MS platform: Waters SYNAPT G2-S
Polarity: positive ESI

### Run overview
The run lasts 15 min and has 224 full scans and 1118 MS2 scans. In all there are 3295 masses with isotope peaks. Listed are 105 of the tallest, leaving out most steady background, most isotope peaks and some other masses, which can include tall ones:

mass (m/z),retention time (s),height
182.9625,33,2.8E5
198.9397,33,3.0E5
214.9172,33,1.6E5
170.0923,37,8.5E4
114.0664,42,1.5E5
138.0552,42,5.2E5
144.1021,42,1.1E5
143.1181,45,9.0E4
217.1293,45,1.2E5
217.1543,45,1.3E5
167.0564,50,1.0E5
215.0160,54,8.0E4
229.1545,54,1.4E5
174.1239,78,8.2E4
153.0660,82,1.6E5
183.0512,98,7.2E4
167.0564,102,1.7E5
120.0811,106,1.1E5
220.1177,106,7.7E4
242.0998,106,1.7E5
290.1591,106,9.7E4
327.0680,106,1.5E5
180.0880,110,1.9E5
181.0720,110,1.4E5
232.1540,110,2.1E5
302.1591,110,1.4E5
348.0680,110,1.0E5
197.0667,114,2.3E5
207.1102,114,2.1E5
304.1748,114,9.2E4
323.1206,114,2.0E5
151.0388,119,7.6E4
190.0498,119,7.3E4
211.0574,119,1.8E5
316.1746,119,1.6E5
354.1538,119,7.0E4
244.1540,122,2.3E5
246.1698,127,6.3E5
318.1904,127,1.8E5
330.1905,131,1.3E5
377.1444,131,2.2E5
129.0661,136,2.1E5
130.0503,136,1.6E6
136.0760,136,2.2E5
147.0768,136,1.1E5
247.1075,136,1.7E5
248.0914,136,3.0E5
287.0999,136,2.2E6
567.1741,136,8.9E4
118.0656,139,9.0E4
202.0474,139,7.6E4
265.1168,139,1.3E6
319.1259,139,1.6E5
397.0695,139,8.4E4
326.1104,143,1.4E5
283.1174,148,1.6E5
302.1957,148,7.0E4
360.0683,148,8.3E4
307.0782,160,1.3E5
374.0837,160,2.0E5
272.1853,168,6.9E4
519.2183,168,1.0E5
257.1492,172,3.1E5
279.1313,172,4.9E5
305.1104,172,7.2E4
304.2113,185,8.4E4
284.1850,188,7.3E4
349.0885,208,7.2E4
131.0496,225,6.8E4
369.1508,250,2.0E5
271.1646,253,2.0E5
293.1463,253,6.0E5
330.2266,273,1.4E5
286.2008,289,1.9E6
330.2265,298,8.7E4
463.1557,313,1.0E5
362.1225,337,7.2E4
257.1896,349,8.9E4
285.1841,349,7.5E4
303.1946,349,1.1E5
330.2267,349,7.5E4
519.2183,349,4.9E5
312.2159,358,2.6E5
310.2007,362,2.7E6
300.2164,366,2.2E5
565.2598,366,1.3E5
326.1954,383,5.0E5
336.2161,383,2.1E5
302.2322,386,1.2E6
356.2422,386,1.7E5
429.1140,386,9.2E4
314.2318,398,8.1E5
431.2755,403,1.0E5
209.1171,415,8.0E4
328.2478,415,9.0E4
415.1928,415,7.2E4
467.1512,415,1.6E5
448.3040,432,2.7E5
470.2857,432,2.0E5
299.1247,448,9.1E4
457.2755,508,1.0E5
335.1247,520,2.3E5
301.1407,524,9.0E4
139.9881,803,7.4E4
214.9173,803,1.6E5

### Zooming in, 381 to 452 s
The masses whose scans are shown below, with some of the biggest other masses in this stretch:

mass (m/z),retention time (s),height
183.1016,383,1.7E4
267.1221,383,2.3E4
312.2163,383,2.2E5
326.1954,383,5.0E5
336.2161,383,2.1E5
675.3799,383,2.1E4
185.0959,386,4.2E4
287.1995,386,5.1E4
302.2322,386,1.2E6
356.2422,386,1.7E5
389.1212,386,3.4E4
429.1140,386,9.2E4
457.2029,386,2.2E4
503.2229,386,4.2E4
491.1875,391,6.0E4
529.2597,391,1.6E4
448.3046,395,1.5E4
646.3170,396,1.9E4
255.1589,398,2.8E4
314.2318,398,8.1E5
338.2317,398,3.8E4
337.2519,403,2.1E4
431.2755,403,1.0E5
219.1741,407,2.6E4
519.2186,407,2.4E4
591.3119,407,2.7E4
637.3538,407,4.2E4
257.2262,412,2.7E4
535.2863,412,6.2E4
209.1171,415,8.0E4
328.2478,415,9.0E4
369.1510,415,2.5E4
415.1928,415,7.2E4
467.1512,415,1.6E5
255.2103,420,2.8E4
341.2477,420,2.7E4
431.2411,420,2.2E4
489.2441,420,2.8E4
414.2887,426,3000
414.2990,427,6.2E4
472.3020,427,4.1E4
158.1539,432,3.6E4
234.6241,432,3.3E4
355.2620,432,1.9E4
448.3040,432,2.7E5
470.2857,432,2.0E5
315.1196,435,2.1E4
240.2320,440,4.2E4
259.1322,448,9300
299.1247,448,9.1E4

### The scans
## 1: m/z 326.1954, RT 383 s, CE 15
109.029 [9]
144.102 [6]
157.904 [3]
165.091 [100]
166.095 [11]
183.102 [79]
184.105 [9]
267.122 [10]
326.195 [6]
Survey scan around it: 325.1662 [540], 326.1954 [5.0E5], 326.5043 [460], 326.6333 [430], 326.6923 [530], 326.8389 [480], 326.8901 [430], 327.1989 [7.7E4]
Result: Ion formula probably C17H28NO5+.
Peaks: 109.029 = C6H5O2+; 144.102 = C7H14NO2+; 165.091 = C10H13O2+; 183.102 = C10H15O3+; 267.122 = C14H19O5+; 326.195 = C17H28NO5+ precursor

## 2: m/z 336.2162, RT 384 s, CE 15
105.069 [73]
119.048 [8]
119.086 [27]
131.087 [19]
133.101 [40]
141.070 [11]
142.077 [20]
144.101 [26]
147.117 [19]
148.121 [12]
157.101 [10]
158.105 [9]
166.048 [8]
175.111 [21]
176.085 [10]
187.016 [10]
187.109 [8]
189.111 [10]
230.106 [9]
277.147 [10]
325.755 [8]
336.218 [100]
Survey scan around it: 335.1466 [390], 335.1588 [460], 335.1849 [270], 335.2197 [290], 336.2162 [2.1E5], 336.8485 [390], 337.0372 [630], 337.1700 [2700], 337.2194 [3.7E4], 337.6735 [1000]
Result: Ion formula probably C19H30NO4+.
Peaks: 105.069 = C8H9+; 119.048 = C8H7O+; 119.086 = C9H11+; 131.087 = C10H11+; 133.101 = C10H13+; 141.070 = C11H9+; 144.101 = C7H14NO2+; 147.117 = C11H15+; 157.101 = C12H13+; 175.111 = C12H15O+; 189.111 = C9H17O4+; 336.218 = C19H30NO4+ precursor

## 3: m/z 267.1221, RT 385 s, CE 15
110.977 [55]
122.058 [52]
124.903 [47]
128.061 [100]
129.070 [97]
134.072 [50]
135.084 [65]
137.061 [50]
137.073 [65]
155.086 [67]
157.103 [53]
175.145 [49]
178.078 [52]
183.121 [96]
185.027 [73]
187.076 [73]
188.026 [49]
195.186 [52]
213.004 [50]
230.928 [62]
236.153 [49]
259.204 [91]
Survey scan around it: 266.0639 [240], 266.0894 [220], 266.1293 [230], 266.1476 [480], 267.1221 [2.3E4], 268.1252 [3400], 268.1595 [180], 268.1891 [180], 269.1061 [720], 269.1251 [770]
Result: Ion formula probably C14H19O5+. Some main peaks are unassigned, so the spectrum may be mixed.

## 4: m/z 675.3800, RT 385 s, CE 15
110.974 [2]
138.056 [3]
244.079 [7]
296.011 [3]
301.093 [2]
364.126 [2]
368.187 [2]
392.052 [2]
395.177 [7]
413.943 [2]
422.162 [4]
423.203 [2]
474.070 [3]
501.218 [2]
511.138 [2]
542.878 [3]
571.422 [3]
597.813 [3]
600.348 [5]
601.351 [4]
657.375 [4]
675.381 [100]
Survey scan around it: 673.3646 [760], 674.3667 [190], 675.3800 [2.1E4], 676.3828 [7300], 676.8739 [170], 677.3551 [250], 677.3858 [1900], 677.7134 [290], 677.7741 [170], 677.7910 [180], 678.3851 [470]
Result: Ion formula probably C34H56N2NaO10+. Another ion of the same compound would help confirm this.
Peaks: 138.056 = C7H8NO2+; 244.079 = C8H15NNaO6+; 364.126 = C14H22NO10+; 368.187 = C22H26NO4+; 501.218 = C24H34N2NaO8+; 600.348 = C32H51NNaO8+; 657.375 = C34H54N2NaO9+; 675.381 = C34H56N2NaO10+ precursor

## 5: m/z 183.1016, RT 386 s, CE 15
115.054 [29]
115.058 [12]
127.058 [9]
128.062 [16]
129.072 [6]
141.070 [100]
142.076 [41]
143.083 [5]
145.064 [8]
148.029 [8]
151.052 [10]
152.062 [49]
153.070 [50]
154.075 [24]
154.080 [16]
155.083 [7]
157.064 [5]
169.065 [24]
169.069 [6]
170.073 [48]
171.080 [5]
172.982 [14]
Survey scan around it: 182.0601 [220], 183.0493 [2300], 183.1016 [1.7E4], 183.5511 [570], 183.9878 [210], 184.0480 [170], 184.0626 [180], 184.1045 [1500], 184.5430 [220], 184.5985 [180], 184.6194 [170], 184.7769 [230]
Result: Elutes with scan 1, whose fragments include this mass, so it may be a piece broken off in the ion source. Going by this scan only: Ion formula probably C10H15O3+. A better scan would help confirm this. Some main peaks are unassigned, so the spectrum may be mixed.

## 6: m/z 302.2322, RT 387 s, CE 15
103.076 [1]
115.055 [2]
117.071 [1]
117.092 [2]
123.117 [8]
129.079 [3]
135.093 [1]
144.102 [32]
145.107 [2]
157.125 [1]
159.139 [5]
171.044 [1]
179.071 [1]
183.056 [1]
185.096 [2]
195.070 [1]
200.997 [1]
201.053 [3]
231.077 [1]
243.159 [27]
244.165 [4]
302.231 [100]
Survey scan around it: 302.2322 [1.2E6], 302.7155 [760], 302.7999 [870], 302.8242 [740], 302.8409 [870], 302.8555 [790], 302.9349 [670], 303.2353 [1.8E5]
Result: Probably CAR 9:0, C16H31NO4, as [M+H]+.
Peaks: 103.076 = C5H11O2+; 115.055 = C9H7+; 117.092 = C6H13O2+; 123.117 = C9H15+; 144.102 = C7H14NO2+; 159.139 = C9H19O2+; 243.159 = C13H23O4+; 302.231 = C16H32NO4+ precursor

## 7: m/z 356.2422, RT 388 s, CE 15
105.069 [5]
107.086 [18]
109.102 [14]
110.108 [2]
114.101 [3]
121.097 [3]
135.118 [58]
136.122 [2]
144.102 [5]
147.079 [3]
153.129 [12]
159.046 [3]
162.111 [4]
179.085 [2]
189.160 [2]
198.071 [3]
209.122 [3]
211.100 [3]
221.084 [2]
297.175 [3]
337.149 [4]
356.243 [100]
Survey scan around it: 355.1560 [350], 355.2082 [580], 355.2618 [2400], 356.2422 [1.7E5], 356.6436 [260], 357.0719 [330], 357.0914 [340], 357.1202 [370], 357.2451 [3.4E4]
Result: Ion formula probably C19H34NO5+. A better scan would help confirm this.
Peaks: 105.069 = C8H9+; 107.086 = C8H11+; 109.102 = C8H13+; 135.118 = C10H15+; 144.102 = C7H14NO2+; 153.129 = C10H17O+; 162.111 = C7H16NO3+; 179.085 = C14H11+; 356.243 = C19H34NO5+ precursor

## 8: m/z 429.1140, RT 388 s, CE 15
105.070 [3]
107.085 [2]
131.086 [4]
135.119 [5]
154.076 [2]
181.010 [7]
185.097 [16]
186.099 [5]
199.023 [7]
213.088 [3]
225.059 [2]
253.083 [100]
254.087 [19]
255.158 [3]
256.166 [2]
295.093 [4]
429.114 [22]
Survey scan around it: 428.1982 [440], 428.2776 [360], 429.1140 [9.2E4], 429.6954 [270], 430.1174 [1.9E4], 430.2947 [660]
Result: Likely formula C20H22O9 ([M+Na]+, ion C20H22NaO9+).
Structure candidates for C20H22O9 [M+Na]+, most likely first: 0.45 Naproxen Glucuronide, COc1ccc2cc(C(C)C(=O)OC3OC(C(=O)O)C(O)C(O)C3O)ccc2c1; 0.04 COc1ccc2cc(C(C)C(=O)OC3C(C(=O)O)OC(O)C(O)C3O)ccc2c1; 0.51 something else
Peaks: 131.086 = C10H11+; 181.010 = C6H6NaO5+; 185.097 = C13H13O+; 253.083 = C14H14NaO3+; 429.114 = C20H22NaO9+ precursor

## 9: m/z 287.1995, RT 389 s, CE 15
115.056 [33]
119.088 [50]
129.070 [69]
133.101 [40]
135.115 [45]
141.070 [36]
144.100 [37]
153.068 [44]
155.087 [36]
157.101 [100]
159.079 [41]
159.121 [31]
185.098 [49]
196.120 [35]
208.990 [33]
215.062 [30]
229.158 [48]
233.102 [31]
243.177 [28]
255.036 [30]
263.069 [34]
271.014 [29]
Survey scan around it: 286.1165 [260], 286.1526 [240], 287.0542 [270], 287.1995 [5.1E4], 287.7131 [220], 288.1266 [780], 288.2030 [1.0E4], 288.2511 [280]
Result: Ion formula probably C19H27O2+. Some main peaks are unassigned, so the spectrum may be mixed.

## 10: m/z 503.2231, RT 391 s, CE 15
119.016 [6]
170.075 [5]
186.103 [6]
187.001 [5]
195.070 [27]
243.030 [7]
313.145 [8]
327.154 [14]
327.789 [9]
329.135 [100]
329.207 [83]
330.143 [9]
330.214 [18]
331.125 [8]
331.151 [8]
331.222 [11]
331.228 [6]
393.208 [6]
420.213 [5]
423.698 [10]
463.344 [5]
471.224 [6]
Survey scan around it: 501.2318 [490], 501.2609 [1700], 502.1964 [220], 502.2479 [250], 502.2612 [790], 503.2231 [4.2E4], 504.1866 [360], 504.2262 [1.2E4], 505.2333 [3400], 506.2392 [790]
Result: Tentative formulas, best first: C22H35N2O11+, score 0.10. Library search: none.

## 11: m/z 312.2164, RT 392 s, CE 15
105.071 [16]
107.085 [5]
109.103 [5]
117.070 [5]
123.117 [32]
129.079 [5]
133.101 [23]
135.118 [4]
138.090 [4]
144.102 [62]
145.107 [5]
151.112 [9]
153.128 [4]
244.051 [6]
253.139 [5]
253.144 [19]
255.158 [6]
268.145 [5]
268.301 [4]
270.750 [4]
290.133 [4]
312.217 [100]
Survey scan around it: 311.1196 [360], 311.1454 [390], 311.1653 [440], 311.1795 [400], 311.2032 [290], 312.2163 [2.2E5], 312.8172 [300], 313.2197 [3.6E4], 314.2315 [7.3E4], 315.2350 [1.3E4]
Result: Ion formula probably C17H30NO4+.
Peaks: 105.071 = C8H9+; 107.085 = C8H11+; 109.103 = C8H13+; 117.070 = C9H9+; 123.117 = C9H15+; 133.101 = C10H13+; 135.118 = C10H15+; 144.102 = C7H14NO2+; 151.112 = C10H15O+; 153.128 = C10H17O+; 253.144 = C14H21O4+; 255.158 = C14H23O4+; 312.217 = C17H30NO4+ precursor

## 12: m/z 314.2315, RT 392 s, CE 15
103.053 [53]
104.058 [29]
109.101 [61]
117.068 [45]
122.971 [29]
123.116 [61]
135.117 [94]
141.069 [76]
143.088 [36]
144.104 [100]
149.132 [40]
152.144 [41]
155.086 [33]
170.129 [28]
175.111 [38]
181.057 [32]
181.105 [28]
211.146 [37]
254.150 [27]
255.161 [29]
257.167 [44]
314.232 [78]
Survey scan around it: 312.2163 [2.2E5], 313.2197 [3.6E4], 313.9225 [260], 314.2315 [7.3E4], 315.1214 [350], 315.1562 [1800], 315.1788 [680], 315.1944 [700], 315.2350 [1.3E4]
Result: Fragments with one fitting formula: 152.144 C10H18N+, 149.132 C11H17+. Formula: undetermined. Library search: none.

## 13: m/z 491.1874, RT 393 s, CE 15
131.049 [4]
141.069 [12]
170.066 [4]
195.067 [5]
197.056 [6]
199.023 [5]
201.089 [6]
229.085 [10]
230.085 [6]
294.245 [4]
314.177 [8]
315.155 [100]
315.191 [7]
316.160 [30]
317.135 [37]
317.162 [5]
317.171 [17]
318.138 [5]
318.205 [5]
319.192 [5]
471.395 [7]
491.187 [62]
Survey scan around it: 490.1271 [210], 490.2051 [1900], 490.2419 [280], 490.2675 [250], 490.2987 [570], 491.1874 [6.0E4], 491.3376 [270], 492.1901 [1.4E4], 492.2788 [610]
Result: Ion formula probably C23H32NaO10+. A better scan would help confirm this.
Peaks: 131.049 = C9H7O+; 141.069 = C11H9+; 195.067 = C10H11O4+; 201.089 = C11H14NaO2+; 315.155 = C17H24NaO4+; 315.191 = C18H28NaO3+; 317.135 = C16H22NaO5+; 317.171 = C17H26NaO4+; 319.192 = C19H27O4+; 491.187 = C23H32NaO10+ precursor

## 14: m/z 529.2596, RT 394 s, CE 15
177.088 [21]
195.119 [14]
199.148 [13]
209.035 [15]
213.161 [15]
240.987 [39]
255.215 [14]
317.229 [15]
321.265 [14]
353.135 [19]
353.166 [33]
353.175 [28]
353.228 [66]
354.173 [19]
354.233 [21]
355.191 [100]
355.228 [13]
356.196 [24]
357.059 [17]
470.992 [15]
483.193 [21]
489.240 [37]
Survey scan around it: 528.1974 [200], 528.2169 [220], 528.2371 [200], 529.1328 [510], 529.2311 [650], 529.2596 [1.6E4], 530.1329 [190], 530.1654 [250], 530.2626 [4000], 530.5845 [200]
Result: Precursor loses C6H8O6 to 353.228. Formula: undetermined. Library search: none.

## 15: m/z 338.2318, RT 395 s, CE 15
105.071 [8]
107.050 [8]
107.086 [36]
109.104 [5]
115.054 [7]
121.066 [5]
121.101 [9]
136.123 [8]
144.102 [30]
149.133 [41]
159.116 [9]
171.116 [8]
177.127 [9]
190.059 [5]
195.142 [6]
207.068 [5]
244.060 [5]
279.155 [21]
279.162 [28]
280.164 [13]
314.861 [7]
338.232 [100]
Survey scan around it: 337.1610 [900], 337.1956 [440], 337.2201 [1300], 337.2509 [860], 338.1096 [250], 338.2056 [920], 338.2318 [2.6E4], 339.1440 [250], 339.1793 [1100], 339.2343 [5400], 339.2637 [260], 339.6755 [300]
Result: Ion formula probably C19H32NO4+.
Structure candidates for C19H31NO4 [M+H]+, most likely first: 0.14 C=CCC1CC(C)CC(C)(O)C1C(=O)N1C(=O)OCC1C(C)(C)C; 0.04 CCC(CO)NCC1C(=O)OC2CC3(C)CCCC(C)C34OC4C21; 0.82 something else
Peaks: 105.071 = C8H9+; 107.050 = C7H7O+; 107.086 = C8H11+; 115.054 = C9H7+; 121.066 = C8H9O+; 121.101 = C9H13+; 144.102 = C7H14NO2+; 149.133 = C11H17+; 159.116 = C12H15+; 171.116 = C13H15+; 177.127 = C12H17O+; 338.232 = C19H32NO4+ precursor

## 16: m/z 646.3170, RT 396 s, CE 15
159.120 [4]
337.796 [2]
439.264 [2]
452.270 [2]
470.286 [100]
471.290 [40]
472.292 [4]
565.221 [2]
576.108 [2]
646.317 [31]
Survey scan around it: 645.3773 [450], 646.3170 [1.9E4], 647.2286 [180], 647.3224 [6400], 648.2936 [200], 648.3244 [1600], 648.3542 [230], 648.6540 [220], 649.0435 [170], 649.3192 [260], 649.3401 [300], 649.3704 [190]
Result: Precursor loses C6H8O6 to 470.286. Formula: undetermined. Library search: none.

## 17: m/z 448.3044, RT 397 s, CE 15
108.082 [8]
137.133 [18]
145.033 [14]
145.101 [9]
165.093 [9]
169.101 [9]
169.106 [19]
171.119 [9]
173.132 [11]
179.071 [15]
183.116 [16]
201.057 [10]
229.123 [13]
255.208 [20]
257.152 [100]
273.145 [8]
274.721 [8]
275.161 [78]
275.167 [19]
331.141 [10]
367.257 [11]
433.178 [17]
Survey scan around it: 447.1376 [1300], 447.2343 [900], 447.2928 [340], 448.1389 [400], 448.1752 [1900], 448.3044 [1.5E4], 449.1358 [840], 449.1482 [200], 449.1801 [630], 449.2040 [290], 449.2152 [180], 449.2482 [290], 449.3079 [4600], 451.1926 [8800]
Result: Ion formula probably C26H42NO5+.

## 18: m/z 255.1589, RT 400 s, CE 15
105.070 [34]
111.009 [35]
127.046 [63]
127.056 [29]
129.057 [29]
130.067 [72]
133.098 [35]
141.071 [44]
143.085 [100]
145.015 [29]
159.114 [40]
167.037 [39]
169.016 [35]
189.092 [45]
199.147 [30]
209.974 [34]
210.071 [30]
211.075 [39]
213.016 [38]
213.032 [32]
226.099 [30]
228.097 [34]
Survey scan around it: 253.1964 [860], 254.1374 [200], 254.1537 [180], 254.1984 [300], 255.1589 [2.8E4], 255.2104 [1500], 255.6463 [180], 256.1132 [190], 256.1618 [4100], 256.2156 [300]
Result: Ion formula probably C14H23O4+. May be an in-source fragment. Some main peaks are unassigned, so the spectrum may be mixed.

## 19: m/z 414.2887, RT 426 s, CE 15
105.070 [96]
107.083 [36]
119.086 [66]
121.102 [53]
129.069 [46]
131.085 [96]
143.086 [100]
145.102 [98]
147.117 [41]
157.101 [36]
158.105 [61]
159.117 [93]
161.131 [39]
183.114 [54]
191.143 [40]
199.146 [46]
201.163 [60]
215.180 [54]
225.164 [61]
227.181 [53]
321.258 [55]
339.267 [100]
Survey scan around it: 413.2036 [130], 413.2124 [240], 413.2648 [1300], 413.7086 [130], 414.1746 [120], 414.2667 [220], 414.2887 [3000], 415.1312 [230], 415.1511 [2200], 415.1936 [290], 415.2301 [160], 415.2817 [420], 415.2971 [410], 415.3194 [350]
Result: Fragments with one fitting formula: 159.117 C12H15+, 147.117 C11H15+, 145.102 C11H13+, 143.086 C11H11+, 121.102 C9H13+, 119.086 C9H11+, 105.070 C8H9+. Formula: undetermined. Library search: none.

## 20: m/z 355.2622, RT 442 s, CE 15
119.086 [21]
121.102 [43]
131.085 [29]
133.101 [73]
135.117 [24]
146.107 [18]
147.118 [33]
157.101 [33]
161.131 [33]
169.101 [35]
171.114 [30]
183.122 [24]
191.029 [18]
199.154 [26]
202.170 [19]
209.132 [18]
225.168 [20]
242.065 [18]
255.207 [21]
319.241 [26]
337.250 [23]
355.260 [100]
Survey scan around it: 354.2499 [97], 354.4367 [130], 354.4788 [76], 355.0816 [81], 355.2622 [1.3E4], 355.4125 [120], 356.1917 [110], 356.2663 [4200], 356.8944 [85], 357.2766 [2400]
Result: The ion is C24H35O2+.
Peaks: 119.086 = C9H11+; 121.102 = C9H13+; 131.085 = C10H11+; 133.101 = C10H13+; 135.117 = C10H15+; 147.118 = C11H15+; 157.101 = C12H13+; 161.131 = C12H17+; 169.101 = C13H13+; 209.132 = C16H17+; 319.241 = C24H31+; 355.260 = C24H35O2+ precursor

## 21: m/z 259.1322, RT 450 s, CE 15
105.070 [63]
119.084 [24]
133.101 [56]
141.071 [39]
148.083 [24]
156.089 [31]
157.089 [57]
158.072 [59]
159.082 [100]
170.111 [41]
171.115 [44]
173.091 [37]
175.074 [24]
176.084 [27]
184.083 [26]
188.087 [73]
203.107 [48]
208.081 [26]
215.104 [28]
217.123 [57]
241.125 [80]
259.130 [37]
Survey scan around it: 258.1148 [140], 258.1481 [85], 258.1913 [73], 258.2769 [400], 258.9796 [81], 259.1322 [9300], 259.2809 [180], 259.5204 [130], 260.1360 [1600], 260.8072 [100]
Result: The ion is C16H19O3+.
Peaks: 105.070 = C8H9+; 133.101 = C10H13+; 141.071 = C11H9+; 159.082 = C11H11O+; 175.074 = C11H11O2+; 203.107 = C13H15O2+; 217.123 = C14H17O2+; 241.125 = C16H17O2+

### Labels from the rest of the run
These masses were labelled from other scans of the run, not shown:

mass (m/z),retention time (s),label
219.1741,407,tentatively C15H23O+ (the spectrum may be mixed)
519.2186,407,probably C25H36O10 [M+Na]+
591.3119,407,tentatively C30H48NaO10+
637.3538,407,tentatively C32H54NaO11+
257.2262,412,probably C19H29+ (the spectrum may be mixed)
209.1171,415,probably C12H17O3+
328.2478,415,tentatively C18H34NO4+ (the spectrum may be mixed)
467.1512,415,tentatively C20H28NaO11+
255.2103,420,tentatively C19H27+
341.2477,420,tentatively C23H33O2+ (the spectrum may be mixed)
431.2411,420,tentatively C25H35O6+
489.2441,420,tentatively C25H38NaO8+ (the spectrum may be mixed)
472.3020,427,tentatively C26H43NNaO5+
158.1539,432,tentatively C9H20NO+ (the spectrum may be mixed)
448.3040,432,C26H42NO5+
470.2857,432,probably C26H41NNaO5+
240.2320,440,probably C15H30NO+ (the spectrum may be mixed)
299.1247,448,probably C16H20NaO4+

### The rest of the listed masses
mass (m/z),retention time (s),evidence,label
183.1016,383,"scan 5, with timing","C10H15O3+, probably an in-source fragment of the molecule that gives 326.1954 (tentatively C17H28NO5+)"
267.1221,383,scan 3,tentatively C14H19O5+ (the spectrum may be mixed)
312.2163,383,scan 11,tentatively C17H30NO4+
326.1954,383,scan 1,tentatively C17H28NO5+
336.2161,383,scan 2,tentatively C19H30NO4+
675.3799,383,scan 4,tentatively C34H56N2NaO10+
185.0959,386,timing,probably an in-source fragment of the molecule that gives 429.1140 (C20H22O9)
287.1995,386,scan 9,tentatively C19H27O2+ (the spectrum may be mixed)
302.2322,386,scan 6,"likely CAR 9:0, C16H31NO4 [M+H]+"
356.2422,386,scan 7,tentatively C19H34NO5+
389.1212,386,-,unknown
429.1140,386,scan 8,probably C20H22O9 [M+Na]+
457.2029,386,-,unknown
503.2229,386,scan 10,unknown
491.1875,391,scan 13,tentatively C23H32NaO10+
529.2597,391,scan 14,unknown
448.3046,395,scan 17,tentatively C26H42NO5+
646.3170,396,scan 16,unknown
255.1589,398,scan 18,tentatively C14H23O4+ (the spectrum may be mixed)
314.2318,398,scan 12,unknown
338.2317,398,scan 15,tentatively C19H32NO4+
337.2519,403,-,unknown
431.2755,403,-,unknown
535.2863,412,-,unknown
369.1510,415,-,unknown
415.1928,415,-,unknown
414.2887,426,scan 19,unknown
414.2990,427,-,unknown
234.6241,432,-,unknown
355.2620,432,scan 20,C24H35O2+
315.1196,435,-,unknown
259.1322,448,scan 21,C16H19O3+

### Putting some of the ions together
- At 386 s, 2 masses probably come from one molecule, C20H22O9: 429.1140 [M+Na]+ and 185.0959 fragment.